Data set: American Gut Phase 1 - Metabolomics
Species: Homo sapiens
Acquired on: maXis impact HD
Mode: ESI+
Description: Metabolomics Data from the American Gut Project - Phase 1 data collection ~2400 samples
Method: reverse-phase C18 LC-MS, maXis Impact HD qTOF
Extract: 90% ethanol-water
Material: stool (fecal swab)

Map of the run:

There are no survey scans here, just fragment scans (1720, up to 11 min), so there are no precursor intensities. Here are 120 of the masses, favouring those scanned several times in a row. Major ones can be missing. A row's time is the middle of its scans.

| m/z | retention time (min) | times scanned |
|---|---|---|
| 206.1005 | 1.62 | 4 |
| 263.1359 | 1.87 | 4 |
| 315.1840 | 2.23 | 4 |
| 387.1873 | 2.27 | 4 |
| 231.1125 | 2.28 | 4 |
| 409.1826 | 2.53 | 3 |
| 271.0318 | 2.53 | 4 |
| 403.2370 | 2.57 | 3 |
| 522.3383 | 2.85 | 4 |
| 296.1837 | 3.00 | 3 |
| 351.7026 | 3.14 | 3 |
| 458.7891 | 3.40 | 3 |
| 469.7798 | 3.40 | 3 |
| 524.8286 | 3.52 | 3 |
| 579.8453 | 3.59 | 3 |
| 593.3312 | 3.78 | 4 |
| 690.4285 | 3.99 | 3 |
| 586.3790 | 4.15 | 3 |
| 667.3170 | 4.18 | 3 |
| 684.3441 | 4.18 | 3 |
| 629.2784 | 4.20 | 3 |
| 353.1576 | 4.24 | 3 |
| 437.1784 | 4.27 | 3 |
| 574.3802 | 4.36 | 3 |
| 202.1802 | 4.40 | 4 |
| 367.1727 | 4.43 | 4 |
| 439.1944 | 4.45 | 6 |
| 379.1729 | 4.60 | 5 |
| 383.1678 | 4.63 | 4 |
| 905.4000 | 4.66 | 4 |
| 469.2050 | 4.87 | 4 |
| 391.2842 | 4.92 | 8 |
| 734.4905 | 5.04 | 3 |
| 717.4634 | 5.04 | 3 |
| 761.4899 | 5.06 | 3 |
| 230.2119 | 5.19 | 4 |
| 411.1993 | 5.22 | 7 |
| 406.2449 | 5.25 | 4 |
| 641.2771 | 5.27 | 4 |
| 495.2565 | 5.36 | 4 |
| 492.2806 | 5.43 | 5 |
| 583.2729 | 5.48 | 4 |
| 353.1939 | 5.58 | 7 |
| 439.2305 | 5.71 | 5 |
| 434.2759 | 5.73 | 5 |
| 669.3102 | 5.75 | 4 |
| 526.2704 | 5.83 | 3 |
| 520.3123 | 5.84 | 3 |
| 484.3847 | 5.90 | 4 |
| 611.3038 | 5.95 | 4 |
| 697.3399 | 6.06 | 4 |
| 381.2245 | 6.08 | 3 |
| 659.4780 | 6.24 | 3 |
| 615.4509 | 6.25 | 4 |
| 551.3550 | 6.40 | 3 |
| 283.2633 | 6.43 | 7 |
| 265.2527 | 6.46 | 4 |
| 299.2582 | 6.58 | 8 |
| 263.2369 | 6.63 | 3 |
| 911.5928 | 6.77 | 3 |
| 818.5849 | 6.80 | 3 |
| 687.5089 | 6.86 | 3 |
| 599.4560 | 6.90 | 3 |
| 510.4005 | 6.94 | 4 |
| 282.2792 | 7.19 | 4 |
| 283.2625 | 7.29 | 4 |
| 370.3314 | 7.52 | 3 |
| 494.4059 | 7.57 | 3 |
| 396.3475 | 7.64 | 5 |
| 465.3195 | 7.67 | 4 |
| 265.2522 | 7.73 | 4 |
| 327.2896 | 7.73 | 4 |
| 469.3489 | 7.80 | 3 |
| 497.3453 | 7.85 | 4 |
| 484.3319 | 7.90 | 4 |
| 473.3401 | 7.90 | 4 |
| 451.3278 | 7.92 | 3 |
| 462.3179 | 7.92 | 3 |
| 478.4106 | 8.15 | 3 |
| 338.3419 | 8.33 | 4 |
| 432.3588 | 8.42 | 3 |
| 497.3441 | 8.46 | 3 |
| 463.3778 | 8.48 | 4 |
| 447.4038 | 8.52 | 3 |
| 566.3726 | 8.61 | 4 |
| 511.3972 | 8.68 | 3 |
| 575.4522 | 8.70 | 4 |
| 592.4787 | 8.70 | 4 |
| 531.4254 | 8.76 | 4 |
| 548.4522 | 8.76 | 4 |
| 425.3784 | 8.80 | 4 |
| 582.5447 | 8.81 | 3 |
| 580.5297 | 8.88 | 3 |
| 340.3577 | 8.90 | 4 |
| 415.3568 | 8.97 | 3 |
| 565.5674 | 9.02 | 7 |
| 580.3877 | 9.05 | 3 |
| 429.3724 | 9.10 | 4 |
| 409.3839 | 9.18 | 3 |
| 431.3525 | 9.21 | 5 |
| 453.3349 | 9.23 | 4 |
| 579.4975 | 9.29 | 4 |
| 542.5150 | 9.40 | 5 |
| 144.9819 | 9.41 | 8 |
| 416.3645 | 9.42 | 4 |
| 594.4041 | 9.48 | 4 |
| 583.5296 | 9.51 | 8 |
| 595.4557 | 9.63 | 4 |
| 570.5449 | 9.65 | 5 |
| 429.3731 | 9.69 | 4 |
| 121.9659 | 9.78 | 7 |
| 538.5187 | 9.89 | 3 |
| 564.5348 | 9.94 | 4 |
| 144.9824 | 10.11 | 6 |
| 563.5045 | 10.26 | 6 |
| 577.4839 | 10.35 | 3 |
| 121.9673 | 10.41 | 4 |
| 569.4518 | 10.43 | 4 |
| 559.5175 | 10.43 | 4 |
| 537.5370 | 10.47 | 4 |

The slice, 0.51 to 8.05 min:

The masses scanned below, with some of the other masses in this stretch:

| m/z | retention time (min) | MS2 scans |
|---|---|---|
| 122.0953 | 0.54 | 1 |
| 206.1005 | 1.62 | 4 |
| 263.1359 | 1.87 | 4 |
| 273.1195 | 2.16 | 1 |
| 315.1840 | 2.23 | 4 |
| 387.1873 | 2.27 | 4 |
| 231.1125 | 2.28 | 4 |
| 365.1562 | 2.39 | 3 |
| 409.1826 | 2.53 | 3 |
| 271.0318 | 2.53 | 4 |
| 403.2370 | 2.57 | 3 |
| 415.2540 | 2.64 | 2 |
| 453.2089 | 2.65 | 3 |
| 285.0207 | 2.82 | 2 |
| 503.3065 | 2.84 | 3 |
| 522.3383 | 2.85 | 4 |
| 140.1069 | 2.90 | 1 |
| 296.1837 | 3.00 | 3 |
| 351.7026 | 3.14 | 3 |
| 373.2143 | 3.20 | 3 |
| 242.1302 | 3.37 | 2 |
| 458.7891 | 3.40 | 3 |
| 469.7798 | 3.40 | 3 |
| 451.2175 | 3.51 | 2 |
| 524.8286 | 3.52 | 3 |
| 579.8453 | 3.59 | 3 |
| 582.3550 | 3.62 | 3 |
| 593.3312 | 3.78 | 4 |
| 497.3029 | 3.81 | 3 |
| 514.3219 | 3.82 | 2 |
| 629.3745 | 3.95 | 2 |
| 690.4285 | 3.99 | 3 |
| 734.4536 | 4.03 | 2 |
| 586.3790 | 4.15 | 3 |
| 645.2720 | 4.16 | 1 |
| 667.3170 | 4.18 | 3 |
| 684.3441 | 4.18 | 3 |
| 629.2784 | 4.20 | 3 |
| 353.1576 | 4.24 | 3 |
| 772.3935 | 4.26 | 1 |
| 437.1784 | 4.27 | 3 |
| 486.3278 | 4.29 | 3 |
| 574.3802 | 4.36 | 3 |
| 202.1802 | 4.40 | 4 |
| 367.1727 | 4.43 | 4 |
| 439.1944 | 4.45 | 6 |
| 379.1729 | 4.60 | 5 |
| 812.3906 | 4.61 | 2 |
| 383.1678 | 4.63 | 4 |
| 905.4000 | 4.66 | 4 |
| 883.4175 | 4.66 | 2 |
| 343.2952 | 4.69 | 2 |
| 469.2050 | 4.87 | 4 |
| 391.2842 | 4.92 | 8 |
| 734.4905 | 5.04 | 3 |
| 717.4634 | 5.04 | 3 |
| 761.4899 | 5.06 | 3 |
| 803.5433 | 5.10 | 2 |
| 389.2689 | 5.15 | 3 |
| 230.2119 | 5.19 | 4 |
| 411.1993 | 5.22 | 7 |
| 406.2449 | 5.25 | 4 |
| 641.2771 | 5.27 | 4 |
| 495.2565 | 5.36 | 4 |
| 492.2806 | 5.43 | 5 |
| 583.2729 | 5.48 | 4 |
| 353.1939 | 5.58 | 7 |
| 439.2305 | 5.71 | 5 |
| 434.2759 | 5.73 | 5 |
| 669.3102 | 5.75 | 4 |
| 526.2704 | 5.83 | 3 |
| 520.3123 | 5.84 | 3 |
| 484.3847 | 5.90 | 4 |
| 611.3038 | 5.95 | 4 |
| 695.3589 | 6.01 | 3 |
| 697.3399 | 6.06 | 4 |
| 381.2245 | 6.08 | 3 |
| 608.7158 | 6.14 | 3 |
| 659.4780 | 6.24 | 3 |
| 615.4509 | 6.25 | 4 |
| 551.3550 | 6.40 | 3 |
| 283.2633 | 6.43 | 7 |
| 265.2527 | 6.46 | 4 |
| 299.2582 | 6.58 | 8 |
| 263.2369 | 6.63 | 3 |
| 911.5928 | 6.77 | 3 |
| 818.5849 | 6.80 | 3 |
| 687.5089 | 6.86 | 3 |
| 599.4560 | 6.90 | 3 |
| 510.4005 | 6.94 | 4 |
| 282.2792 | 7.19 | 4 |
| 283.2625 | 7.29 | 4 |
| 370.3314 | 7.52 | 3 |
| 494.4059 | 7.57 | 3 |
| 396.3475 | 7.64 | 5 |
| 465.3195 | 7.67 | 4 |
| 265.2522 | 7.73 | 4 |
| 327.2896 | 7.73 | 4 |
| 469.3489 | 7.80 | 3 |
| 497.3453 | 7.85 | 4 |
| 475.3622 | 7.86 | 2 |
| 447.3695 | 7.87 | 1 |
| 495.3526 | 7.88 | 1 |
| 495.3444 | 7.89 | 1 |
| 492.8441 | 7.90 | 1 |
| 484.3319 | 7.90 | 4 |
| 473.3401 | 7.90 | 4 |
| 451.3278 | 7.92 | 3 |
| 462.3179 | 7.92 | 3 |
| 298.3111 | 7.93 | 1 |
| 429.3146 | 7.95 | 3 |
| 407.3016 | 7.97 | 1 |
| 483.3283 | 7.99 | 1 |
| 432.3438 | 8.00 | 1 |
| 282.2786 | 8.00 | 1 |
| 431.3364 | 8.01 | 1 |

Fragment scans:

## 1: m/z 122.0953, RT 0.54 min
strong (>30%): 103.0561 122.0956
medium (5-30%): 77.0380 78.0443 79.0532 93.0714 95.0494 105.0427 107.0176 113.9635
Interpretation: Mass differences fit C2H7N to 77.0380. Low-mass fragments fit 77.0380 C6H5+.

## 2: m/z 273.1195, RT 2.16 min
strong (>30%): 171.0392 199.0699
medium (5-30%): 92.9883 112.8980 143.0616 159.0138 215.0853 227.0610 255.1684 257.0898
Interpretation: Low-mass fragments fit 171.0392 C6H7N2O4+.

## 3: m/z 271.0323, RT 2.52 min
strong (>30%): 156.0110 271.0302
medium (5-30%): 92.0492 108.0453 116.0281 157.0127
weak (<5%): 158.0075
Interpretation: Level 2: sulfamethizole | C9H10N4O2S2 | [M+H]+ | Cc1nnc(NS(=O)(=O)c2ccc(N)cc2)s1.
Annotated peaks: 92.0492 C6H6N+ (piece *c1ccc(N)cc1); 116.0281 C3H6N3S+; 156.0110 C6H6NO2S+ (piece *S(=O)(=O)c1ccc(N)cc1); 271.0302 C9H11N4O2S2+ (precursor)

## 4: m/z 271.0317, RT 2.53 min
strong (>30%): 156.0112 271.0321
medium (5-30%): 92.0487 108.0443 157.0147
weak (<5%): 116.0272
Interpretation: [M+H]+ of sulfamethizole (C9H10N4O2S2); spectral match. Cc1nnc(NS(=O)(=O)c2ccc(N)cc2)s1.
Annotated peaks: 92.0487 C6H6N+ (piece *c1ccc(N)cc1); 108.0443 C6H6NO+; 116.0272 C3H6N3S+; 156.0112 C6H6NO2S+ (piece *S(=O)(=O)c1ccc(N)cc1); 271.0321 C9H11N4O2S2+ (precursor)

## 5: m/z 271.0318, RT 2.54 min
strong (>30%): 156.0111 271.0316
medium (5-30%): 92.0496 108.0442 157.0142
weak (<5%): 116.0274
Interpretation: Level 2: sulfamethizole | C9H10N4O2S2 | [M+H]+ | Cc1nnc(NS(=O)(=O)c2ccc(N)cc2)s1.
Annotated peaks: 92.0496 C6H6N+ (piece *c1ccc(N)cc1); 108.0442 C6H6NO+; 116.0274 C3H6N3S+; 156.0111 C6H6NO2S+ (piece *S(=O)(=O)c1ccc(N)cc1); 271.0316 C9H11N4O2S2+ (precursor)

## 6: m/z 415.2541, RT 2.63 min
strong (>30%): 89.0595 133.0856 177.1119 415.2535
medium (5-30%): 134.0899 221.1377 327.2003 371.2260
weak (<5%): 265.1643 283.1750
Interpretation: C18H38O10, seen as [M+H]+. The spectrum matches Nonaethylene glycol, OCCOCCOCCOCCOCCOCCOCCOCCOCCO (MSI level 2).
Annotated peaks: 89.0595 C4H9O2+ (piece *CCOCCO); 177.1119 C8H17O4+ (piece *CCOCCOCCOCCO); 221.1377 C10H21O5+ (piece *CCOCCOCCOCCOCCO); 265.1643 C12H25O6+ (piece *CCOCCOCCOCCOCCOCCO); 283.1750 C12H27O7+ (piece *OCCOCCOCCOCCOCCOCCO); 327.2003 C14H31O8+ (piece *OCCOCCOCCOCCOCCOCCOCCO); 371.2260 C16H35O9+ (C2H4O lost); 415.2535 C18H39O10+ (precursor)

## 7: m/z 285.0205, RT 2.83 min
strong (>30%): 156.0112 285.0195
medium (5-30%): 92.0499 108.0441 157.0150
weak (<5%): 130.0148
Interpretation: Best structure, with high confidence: Sulfachloropyridazine, Nc1ccc(S(=O)(=O)Nc2ccc(Cl)nn2)cc1 (C10H9ClN4O2S, [M+H]+).
Chance of each structure for C10H9ClN4O2S [M+H]+: Sulfachloropyridazine, Nc1ccc(S(=O)(=O)Nc2ccc(Cl)nn2)cc1 0.91; Sulfaclozine, Nc1ccc(S(=O)(=O)Nc2cncc(Cl)n2)cc1 0.04; something else 0.05
Annotated peaks: 92.0499 C6H6N+ (piece *c1ccc(N)cc1); 108.0441 C6H6NO+; 156.0112 C6H6NO2S+ (piece *S(=O)(=O)c1ccc(N)cc1); 285.0195 C10H10ClN4O2S+ (precursor)

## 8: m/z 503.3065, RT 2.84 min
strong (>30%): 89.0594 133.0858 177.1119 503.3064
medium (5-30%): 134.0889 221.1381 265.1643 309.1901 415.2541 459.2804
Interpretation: C22H46O12, seen as [M+H]+. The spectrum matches undecaethylene glycol, OCCOCCOCCOCCOCCOCCOCCOCCOCCOCCOCCO (MSI level 2).
Annotated peaks: 89.0594 C4H9O2+ (piece *CCOCCO); 177.1119 C8H17O4+ (piece *CCOCCOCCOCCO); 221.1381 C10H21O5+ (piece *CCOCCOCCOCCOCCO); 265.1643 C12H25O6+ (piece *CCOCCOCCOCCOCCOCCO); 459.2804 C20H43O11+ (C2H4O lost); 503.3064 C22H47O12+ (precursor)

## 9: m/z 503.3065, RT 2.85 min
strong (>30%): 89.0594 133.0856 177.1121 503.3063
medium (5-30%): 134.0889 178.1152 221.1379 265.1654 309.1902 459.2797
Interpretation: [M+H]+ of undecaethylene glycol (C22H46O12); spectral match. OCCOCCOCCOCCOCCOCCOCCOCCOCCOCCOCCO.
Annotated peaks: 89.0594 C4H9O2+ (piece *CCOCCO); 177.1121 C8H17O4+ (piece *CCOCCOCCOCCO); 221.1379 C10H21O5+ (piece *CCOCCOCCOCCOCCO); 503.3063 C22H47O12+ (precursor)

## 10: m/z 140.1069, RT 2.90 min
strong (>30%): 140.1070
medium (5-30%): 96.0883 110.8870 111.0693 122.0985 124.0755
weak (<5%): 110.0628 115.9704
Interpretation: Likely formula C8H13NO ([M+H]+, ion C8H14NO+).

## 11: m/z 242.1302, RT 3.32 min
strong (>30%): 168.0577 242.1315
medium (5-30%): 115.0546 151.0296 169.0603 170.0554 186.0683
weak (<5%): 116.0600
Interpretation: Best structure, with high confidence: threo-Dihydrobupropion, CC(NC(C)(C)C)C(O)c1cccc(Cl)c1 (C13H20ClNO, [M+H]+).
Chance of each structure for C13H20ClNO [M+H]+: threo-Dihydrobupropion, CC(NC(C)(C)C)C(O)c1cccc(Cl)c1 0.95; something else 0.05
Annotated peaks: 115.0546 C9H7+; 168.0577 C9H11ClN+ (C4H10O lost); 186.0683 C9H13ClNO+ (piece *NC(C)C(O)c1cccc(Cl)c1); 242.1315 C13H21ClNO+ (precursor)

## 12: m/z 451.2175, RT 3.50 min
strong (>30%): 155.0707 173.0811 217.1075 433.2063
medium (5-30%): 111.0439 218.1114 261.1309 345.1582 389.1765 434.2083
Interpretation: Likely formula C20H34O11 ([M+H]+, ion C20H35O11+).
Chance of each structure for C20H34O11 [M+H]+: O=C(O)CCCCC(=O)OCCOCCOC(=O)CCCCC(=O)OCCOCCO (in silico) 0.08; O=C(CCCCC(=O)OCCOCCOC(=O)CCCCC(=O)OCCO)OCCO (in silico) 0.06; something else 0.86
Annotated peaks: 111.0439 C6H7O2+; 155.0707 C8H11O3+; 173.0811 C8H13O4+; 217.1075 C10H17O5+; 433.2063 C20H33O10+ (H2O lost)

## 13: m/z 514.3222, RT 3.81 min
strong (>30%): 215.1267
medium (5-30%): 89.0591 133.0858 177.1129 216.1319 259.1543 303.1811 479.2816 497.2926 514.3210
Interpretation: Likely formula C23H44O11 ([M+NH4]+, ion C23H48NO11+).
Chance of each structure for C23H44O11 [M+NH4]+: O=C(O)CCCCCCCC(=O)OCCOCCOCCOCCOCCOCCOCCO (in silico) 0.20; something else 0.80
Annotated peaks: 89.0591 C4H9O2+; 215.1267 C11H19O4+; 259.1543 C13H23O5+; 514.3210 C23H48NO11+ (precursor)

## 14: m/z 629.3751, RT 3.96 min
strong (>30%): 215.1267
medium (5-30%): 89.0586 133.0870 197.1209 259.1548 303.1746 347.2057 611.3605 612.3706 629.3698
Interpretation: Likely formula C29H56O14 ([M+H]+, ion C29H57O14+).
Chance of each structure for C29H56O14 [M+H]+: O=C(O)CCCCCCCC(=O)OCCOCCOCCOCCOCCOCCOCCOCCOCCOCCO (in silico) 0.20; something else 0.80
Annotated peaks: 89.0586 C4H9O2+; 215.1267 C11H19O4+; 303.1746 C22H23O+; 347.2057 C17H31O7+; 611.3605 C29H55O13+ (H2O lost); 629.3698 C29H57O14+ (precursor)

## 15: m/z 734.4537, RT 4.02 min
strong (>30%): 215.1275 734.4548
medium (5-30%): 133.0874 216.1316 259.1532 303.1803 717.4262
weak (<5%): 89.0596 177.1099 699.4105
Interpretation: Likely formula C33H64O16 ([M+NH4]+, ion C33H68NO16+).
Chance of each structure for C33H64O16 [M+NH4]+: O=C(O)CCCCCCCC(=O)OCCOCCOCCOCCOCCOCCOCCOCCOCCOCCOCCOCCO (in silico) 0.19; something else 0.81
Annotated peaks: 89.0596 C4H9O2+; 215.1275 C11H19O4+; 259.1532 C13H23O5+; 303.1803 C15H27O6+; 717.4262 C33H65O16+ (NH3 lost); 734.4548 C33H68NO16+ (precursor)

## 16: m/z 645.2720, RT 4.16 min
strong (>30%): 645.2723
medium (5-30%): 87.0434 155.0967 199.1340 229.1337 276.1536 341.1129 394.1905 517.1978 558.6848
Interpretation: Low-mass fragments fit 87.0434 C4H7O2+.

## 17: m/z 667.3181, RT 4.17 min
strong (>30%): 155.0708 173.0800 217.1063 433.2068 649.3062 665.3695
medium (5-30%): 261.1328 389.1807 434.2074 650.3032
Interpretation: Likely formula C30H50O16 ([M+H]+, ion C30H51O16+).
Chance of each structure for C30H50O16 [M+H]+: O=C(O)CCCCC(=O)OCCOCCOC(=O)CCCCC(=O)OCCOCCOC(=O)CCCCC(=O)OCCOCCO (in silico) 0.15; something else 0.85
Annotated peaks: 155.0708 C8H11O3+; 173.0800 C8H13O4+; 217.1063 C10H17O5+; 261.1328 C12H21O6+; 389.1807 C18H29O9+; 433.2068 C20H33O10+; 649.3062 C30H49O15+ (H2O lost)

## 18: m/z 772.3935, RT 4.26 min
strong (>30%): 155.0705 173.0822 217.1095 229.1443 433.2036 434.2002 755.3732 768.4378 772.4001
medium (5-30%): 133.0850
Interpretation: Low-mass fragments fit 173.0822 C9H9N4+.

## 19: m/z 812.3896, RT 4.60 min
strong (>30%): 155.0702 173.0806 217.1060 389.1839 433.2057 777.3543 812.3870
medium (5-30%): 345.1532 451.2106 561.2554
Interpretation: Low-mass fragments fit 173.0806 C8H13O4+, 155.0702 C8H11O3+.

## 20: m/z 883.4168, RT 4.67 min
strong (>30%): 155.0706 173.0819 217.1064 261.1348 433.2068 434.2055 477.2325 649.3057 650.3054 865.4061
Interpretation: Mass differences fit H2O to 865.4061. Low-mass fragments fit 173.0819 C9H9N4+.

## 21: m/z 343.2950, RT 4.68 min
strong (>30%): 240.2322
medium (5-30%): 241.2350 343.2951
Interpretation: The ion is C19H39N2O3+.
Annotated peaks: 240.2322 C15H30NO+; 343.2951 C19H39N2O3+ (precursor)

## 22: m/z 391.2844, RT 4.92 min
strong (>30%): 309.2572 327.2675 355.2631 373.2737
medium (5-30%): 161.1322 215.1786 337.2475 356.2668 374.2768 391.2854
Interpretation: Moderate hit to 12-Ketolithocholic acid, CC(CCC(=O)O)C1CCC2C3CCC4CC(O)CCC4(C)C3CC(=O)C12C; C24H38O4 as [M+H]+. The formula is firmer than the structure.
Annotated peaks: 161.1322 C12H17+; 215.1786 C16H23+; 309.2572 C23H33+; 327.2675 C23H35O+ (CH2O2 + H2O lost); 355.2631 C24H35O2+ (2 H2O lost); 373.2737 C24H37O3+ (H2O lost); 391.2854 C24H39O4+ (precursor)

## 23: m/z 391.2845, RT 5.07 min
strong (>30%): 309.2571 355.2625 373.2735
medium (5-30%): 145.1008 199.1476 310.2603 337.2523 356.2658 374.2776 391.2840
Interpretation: Formula C24H38O4, ion [M+H]+. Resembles 12-Ketolithocholic acid (CC(CCC(=O)O)C1CCC2C3CCC4CC(O)CCC4(C)C3CC(=O)C12C) but not peak for peak; possibly an isomer.
Annotated peaks: 145.1008 C11H13+; 199.1476 C15H19+; 309.2571 C23H33+; 337.2523 C24H33O+ (3 H2O lost); 355.2625 C24H35O2+ (2 H2O lost); 373.2735 C24H37O3+ (H2O lost); 391.2840 C24H39O4+ (precursor)

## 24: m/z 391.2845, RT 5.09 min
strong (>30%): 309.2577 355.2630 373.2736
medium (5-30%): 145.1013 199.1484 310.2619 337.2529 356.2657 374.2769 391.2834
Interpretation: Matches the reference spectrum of 12-Ketolithocholic acid. Formula C24H38O4, ion [M+H]+, structure CC(CCC(=O)O)C1CCC2C3CCC4CC(O)CCC4(C)C3CC(=O)C12C.
Annotated peaks: 145.1013 C11H13+; 199.1484 C15H19+; 309.2577 C23H33+; 337.2529 C24H33O+ (3 H2O lost); 355.2630 C24H35O2+ (2 H2O lost); 373.2736 C24H37O3+ (H2O lost); 391.2834 C24H39O4+ (precursor)

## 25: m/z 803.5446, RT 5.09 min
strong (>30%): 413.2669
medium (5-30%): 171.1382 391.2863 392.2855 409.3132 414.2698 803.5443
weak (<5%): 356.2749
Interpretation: The ion is C48H76NaO8+. Likely class: Steroids and steroid derivatives.
Annotated peaks: 171.1382 C10H19O2+; 413.2669 C26H37O4+; 803.5443 C48H76NaO8+ (precursor)

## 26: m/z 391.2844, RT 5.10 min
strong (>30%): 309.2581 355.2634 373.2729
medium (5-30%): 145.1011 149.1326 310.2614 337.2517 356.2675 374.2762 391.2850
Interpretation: 12-Ketolithocholic acid, C24H38O4, [M+H]+, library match (level 2). SMILES CC(CCC(=O)O)C1CCC2C3CCC4CC(O)CCC4(C)C3CC(=O)C12C.
Annotated peaks: 145.1011 C11H13+; 149.1326 C11H17+; 337.2517 C24H33O+ (3 H2O lost); 355.2634 C24H35O2+ (2 H2O lost); 373.2729 C24H37O3+ (H2O lost); 391.2850 C24H39O4+ (precursor)

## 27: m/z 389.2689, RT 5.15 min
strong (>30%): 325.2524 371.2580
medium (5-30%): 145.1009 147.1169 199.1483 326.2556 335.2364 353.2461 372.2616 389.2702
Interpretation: The ion is C24H37O4+.
Annotated peaks: 145.1009 C11H13+; 147.1169 C11H15+; 199.1483 C15H19+; 325.2524 C23H33O+ (CH2O2 + H2O lost); 335.2364 C24H31O+ (3 H2O lost); 353.2461 C24H33O2+ (2 H2O lost); 371.2580 C24H35O3+ (H2O lost); 389.2702 C24H37O4+ (precursor)

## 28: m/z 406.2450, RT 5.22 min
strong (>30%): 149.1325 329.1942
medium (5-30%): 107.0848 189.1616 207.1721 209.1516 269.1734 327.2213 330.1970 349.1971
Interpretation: Likely formula C19H32O8 ([M+NH4]+, ion C19H36NO8+).
Annotated peaks: 107.0848 C8H11+; 149.1325 C11H17+; 269.1734 C15H25O4+; 329.1942 C17H29O6+ (C2H7NO2 lost)

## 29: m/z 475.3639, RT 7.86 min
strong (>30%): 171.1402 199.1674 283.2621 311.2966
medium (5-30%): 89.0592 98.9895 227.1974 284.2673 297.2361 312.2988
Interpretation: Tentative composition C26H51O7+. This scan alone may not settle the call.

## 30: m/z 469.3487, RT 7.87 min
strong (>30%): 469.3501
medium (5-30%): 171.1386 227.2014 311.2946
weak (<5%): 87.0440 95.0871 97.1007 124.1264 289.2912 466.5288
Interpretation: Low-mass fragments fit 97.1007 C7H13+, 87.0440 C4H7O2+.

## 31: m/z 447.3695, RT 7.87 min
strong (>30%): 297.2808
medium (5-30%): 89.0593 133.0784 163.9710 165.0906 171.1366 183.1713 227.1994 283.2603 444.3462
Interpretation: Low-mass fragments fit 165.0906 C10H13O2+, 89.0593 C4H9O2+.

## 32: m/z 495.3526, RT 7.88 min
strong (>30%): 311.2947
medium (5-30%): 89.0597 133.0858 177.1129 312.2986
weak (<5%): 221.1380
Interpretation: Ranked ion formulas (unconfirmed): C25H51O9+, score 0.67. If right, neutral C25H50O9, [M+H]+. If C25H51O9+: fragment formulas: 311.2947 C20H39O2+, 221.1380 C10H21O5+, 89.0597 C4H9O2+.

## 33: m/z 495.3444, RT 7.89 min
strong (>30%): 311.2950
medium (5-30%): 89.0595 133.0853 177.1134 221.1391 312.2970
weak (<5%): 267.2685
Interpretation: The ion is C30H48NaO4+. This ion alone may not settle the call.

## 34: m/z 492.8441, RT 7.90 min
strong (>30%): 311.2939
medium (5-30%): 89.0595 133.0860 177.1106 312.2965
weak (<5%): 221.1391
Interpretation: Low-mass fragments fit 89.0595 C4H9O2+.

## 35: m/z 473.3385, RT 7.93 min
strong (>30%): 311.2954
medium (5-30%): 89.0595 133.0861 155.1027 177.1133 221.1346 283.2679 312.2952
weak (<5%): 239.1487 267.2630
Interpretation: Tentative composition C31H46NaO2+. This scan alone may not settle the call.

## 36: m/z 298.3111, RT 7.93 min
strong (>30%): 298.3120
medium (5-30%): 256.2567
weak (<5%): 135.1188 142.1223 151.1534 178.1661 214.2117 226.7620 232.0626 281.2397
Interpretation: Low-mass fragments fit 142.1223 C8H16NO+.

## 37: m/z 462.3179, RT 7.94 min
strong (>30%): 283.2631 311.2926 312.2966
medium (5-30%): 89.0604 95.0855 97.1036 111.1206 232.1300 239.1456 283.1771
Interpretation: Low-mass fragments fit 95.0855 C7H11+.

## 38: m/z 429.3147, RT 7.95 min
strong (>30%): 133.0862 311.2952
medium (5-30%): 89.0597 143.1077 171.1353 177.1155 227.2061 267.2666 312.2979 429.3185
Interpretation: Low-mass fragments fit 89.0597 C4H9O2+.

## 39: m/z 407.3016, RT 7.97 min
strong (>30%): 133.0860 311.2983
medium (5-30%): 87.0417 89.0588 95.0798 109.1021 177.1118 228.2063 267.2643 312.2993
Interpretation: Tentative composition C21H43O7+. This scan alone may not settle the call. Much of the strong signal is not assigned to this ion.

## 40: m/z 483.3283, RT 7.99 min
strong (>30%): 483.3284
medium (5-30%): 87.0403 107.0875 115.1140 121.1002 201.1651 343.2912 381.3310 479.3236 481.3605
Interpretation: Tentative composition C25H48NaO7+. This ion alone may not settle the call.

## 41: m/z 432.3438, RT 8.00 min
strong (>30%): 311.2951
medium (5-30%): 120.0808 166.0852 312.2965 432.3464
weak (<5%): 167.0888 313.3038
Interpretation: Tentative composition C25H47NNaO3+. This ion alone may not settle the call.

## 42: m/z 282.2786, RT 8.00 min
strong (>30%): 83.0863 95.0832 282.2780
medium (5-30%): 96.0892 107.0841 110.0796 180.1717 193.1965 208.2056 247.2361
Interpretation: The ion is C18H36NO+. This scan alone may not settle the call.

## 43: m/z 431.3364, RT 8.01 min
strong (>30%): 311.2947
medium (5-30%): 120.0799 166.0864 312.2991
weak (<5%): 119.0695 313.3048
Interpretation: Tentatively 2-[2-(2-octadecanoyloxyethoxy)ethoxy]acetic acid, CCCCCCCCCCCCCCCCCC(=O)OCCOCCOCC(=O)O or a related isomer (C24H46O6, [M+H]+).
Annotated peaks: 311.2947 C20H39O2+

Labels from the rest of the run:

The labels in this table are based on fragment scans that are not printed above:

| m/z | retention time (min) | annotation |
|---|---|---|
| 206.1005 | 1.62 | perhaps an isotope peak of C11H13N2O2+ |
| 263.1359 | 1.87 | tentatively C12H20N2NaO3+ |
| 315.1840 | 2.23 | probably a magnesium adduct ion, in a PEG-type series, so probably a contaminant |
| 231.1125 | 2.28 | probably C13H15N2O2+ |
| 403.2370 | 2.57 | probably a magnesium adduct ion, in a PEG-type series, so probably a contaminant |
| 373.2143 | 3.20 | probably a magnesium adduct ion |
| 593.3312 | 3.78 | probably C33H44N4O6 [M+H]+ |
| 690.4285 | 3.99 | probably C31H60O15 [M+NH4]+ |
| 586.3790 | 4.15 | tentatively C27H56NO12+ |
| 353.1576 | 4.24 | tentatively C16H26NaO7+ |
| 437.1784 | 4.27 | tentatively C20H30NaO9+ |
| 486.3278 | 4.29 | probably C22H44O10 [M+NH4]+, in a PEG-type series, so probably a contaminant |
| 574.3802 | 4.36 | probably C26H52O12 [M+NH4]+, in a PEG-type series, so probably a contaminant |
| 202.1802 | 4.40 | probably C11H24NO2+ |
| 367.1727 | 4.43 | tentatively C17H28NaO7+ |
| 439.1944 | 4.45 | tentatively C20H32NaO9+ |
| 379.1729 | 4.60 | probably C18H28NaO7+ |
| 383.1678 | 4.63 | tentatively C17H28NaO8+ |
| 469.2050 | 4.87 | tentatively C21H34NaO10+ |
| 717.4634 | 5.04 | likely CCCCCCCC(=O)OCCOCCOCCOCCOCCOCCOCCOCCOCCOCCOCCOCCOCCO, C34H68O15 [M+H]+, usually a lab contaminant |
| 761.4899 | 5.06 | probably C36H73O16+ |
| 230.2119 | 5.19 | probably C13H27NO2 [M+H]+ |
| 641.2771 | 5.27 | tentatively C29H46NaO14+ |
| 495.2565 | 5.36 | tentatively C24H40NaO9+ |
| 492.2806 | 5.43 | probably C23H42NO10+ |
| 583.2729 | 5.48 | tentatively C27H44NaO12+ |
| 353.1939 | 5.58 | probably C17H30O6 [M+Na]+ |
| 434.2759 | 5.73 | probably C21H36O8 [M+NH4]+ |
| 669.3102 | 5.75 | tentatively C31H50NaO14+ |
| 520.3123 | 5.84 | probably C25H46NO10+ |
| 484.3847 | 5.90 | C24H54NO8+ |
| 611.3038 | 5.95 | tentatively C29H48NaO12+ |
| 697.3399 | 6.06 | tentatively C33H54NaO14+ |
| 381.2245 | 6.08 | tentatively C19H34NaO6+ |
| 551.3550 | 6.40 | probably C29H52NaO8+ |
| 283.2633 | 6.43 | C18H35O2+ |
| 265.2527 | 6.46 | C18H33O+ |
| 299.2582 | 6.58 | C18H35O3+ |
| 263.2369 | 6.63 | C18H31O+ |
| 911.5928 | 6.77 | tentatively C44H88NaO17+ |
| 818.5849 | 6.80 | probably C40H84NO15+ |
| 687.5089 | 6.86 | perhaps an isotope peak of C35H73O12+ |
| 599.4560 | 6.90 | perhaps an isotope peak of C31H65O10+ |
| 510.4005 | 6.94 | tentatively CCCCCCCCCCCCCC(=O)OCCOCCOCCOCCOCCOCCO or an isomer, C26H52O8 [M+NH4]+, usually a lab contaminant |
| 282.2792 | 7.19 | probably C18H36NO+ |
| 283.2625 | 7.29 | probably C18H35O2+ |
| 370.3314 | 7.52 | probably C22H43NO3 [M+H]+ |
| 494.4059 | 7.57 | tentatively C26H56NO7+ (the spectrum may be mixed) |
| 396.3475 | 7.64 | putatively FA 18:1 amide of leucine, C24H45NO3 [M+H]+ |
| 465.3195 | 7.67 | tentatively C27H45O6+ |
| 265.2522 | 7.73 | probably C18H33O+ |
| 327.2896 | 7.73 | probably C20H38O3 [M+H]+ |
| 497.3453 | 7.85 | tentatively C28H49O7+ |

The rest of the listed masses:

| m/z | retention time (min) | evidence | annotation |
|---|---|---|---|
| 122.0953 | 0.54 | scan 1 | unknown |
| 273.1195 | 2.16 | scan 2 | unknown |
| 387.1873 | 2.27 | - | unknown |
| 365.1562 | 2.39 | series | likely an ethoxylated polymer, in a series 44.026 Da apart in neutral mass |
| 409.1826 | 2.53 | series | likely an ethoxylated polymer, in a series 44.026 Da apart in neutral mass |
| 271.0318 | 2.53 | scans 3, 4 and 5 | putatively sulfamethizole, C9H10N4O2S2 [M+H]+, often an added standard |
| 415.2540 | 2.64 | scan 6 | putatively Nonaethylene glycol, C18H38O10 [M+H]+, usually a lab contaminant |
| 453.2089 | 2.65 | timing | probably [M+K]+ of the molecule that gives 415.2540 (putatively Nonaethylene glycol), usually a lab contaminant |
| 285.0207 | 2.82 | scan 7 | Sulfachloropyridazine, C10H9ClN4O2S [M+H]+, often an added standard |
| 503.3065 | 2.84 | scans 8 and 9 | putatively undecaethylene glycol, C22H46O12 [M+H]+, usually a lab contaminant |
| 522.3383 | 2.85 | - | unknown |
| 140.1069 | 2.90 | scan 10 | probably C8H13NO [M+H]+ |
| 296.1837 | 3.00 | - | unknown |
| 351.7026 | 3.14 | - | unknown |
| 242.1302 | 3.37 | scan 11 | threo-Dihydrobupropion, C13H20ClNO [M+H]+ |
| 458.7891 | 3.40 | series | likely an ethoxylated polymer, in a series 44.026 Da apart in neutral mass |
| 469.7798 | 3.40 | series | likely an ethoxylated polymer, in a series 44.026 Da apart in neutral mass |
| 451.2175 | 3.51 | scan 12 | probably C20H34O11 [M+H]+ |
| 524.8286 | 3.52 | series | likely an ethoxylated polymer, in a series 44.026 Da apart in neutral mass |
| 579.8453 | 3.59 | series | likely an ethoxylated polymer, in a series 44.026 Da apart in neutral mass |
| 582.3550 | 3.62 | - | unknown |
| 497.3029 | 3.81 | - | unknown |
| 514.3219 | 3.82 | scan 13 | probably C23H44O11 [M+NH4]+ |
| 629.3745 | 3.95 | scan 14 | probably C29H56O14 [M+H]+, in a PEG-type series, so probably a contaminant |
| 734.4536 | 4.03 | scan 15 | probably C33H64O16 [M+NH4]+ |
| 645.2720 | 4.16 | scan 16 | unknown |
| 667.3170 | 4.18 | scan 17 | probably C30H50O16 [M+H]+ |
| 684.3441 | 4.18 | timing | probably [M+NH4]+ of the molecule that gives 667.3170 (C30H50O16) |
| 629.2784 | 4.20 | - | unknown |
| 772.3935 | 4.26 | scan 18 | unknown |
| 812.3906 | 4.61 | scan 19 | unknown |
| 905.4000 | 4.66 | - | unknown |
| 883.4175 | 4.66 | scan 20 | unknown |
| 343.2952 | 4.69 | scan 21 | C19H39N2O3+ |
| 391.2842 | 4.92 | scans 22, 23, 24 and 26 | putatively 12-Ketolithocholic acid, C24H38O4 [M+H]+ |
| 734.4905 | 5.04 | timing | probably [M+NH4]+ of the molecule that gives 717.4634 (C34H68O15), usually a lab contaminant |
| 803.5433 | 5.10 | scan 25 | C48H76NaO8+ |
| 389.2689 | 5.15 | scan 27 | C24H37O4+ |
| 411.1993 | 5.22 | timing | probably [M+Na]+ of the molecule that gives 406.2449 (C19H32O8) |
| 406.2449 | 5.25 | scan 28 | probably C19H32O8 [M+NH4]+ |
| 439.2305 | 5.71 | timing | probably [M+Na]+ of the molecule that gives 434.2759 (C21H36O8) |
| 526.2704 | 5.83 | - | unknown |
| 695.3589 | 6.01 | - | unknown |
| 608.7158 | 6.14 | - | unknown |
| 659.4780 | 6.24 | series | likely an ethoxylated polymer, in a series 44.026 Da apart in neutral mass |
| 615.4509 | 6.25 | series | likely an ethoxylated polymer, in a series 44.026 Da apart in neutral mass |
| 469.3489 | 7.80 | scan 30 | unknown |
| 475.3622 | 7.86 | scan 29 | tentatively C26H51O7+ |
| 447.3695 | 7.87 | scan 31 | unknown |
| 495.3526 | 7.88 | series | likely an ethoxylated polymer, in a series 44.026 Da apart in neutral mass |
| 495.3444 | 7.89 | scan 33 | probably C30H48NaO4+ |
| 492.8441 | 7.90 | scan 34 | unknown |
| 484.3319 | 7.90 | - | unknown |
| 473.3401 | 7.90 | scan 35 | tentatively C31H46NaO2+, in a PEG-type series, so probably a contaminant |
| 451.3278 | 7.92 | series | likely an ethoxylated polymer, in a series 44.026 Da apart in neutral mass |
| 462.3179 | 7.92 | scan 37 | unknown |
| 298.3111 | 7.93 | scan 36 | unknown |
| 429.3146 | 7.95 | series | likely an ethoxylated polymer, in a series 44.026 Da apart in neutral mass |
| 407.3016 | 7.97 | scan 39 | tentatively C21H43O7+ (the spectrum may be mixed), in a PEG-type series, so probably a contaminant |
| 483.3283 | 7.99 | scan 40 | tentatively C25H48NaO7+ |
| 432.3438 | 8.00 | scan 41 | tentatively C25H47NNaO3+ |
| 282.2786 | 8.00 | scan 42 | probably C18H36NO+ |
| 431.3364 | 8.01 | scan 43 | tentatively 2-[2-(2-octadecanoyloxyethoxy)ethoxy]acetic acid or an isomer, C24H46O6 [M+H]+, usually a lab contaminant |

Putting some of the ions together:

- At 2.64 min, 2 masses probably come from one molecule, putatively Nonaethylene glycol (C18H38O10), usually a lab contaminant: 415.2540 [M+H]+ and 453.2089 [M+K]+.
- At 4.18 min, 2 masses probably come from one molecule, C30H50O16: 667.3170 [M+H]+ and 684.3441 [M+NH4]+.
- At 5.04 min, 2 masses probably come from one molecule, likely CCCCCCCC(=O)OCCOCCOCCOCCOCCOCCOCCOCCOCCOCCOCCOCCOCCO (C34H68O15), usually a lab contaminant: 717.4634 [M+H]+ and 734.4905 [M+NH4]+.
- At 5.25 min, 2 masses probably come from one molecule, C19H32O8: 406.2449 [M+NH4]+ and 411.1993 [M+Na]+.
- At 5.73 min, 2 masses probably come from one molecule, C21H36O8: 434.2759 [M+NH4]+ and 439.2305 [M+Na]+.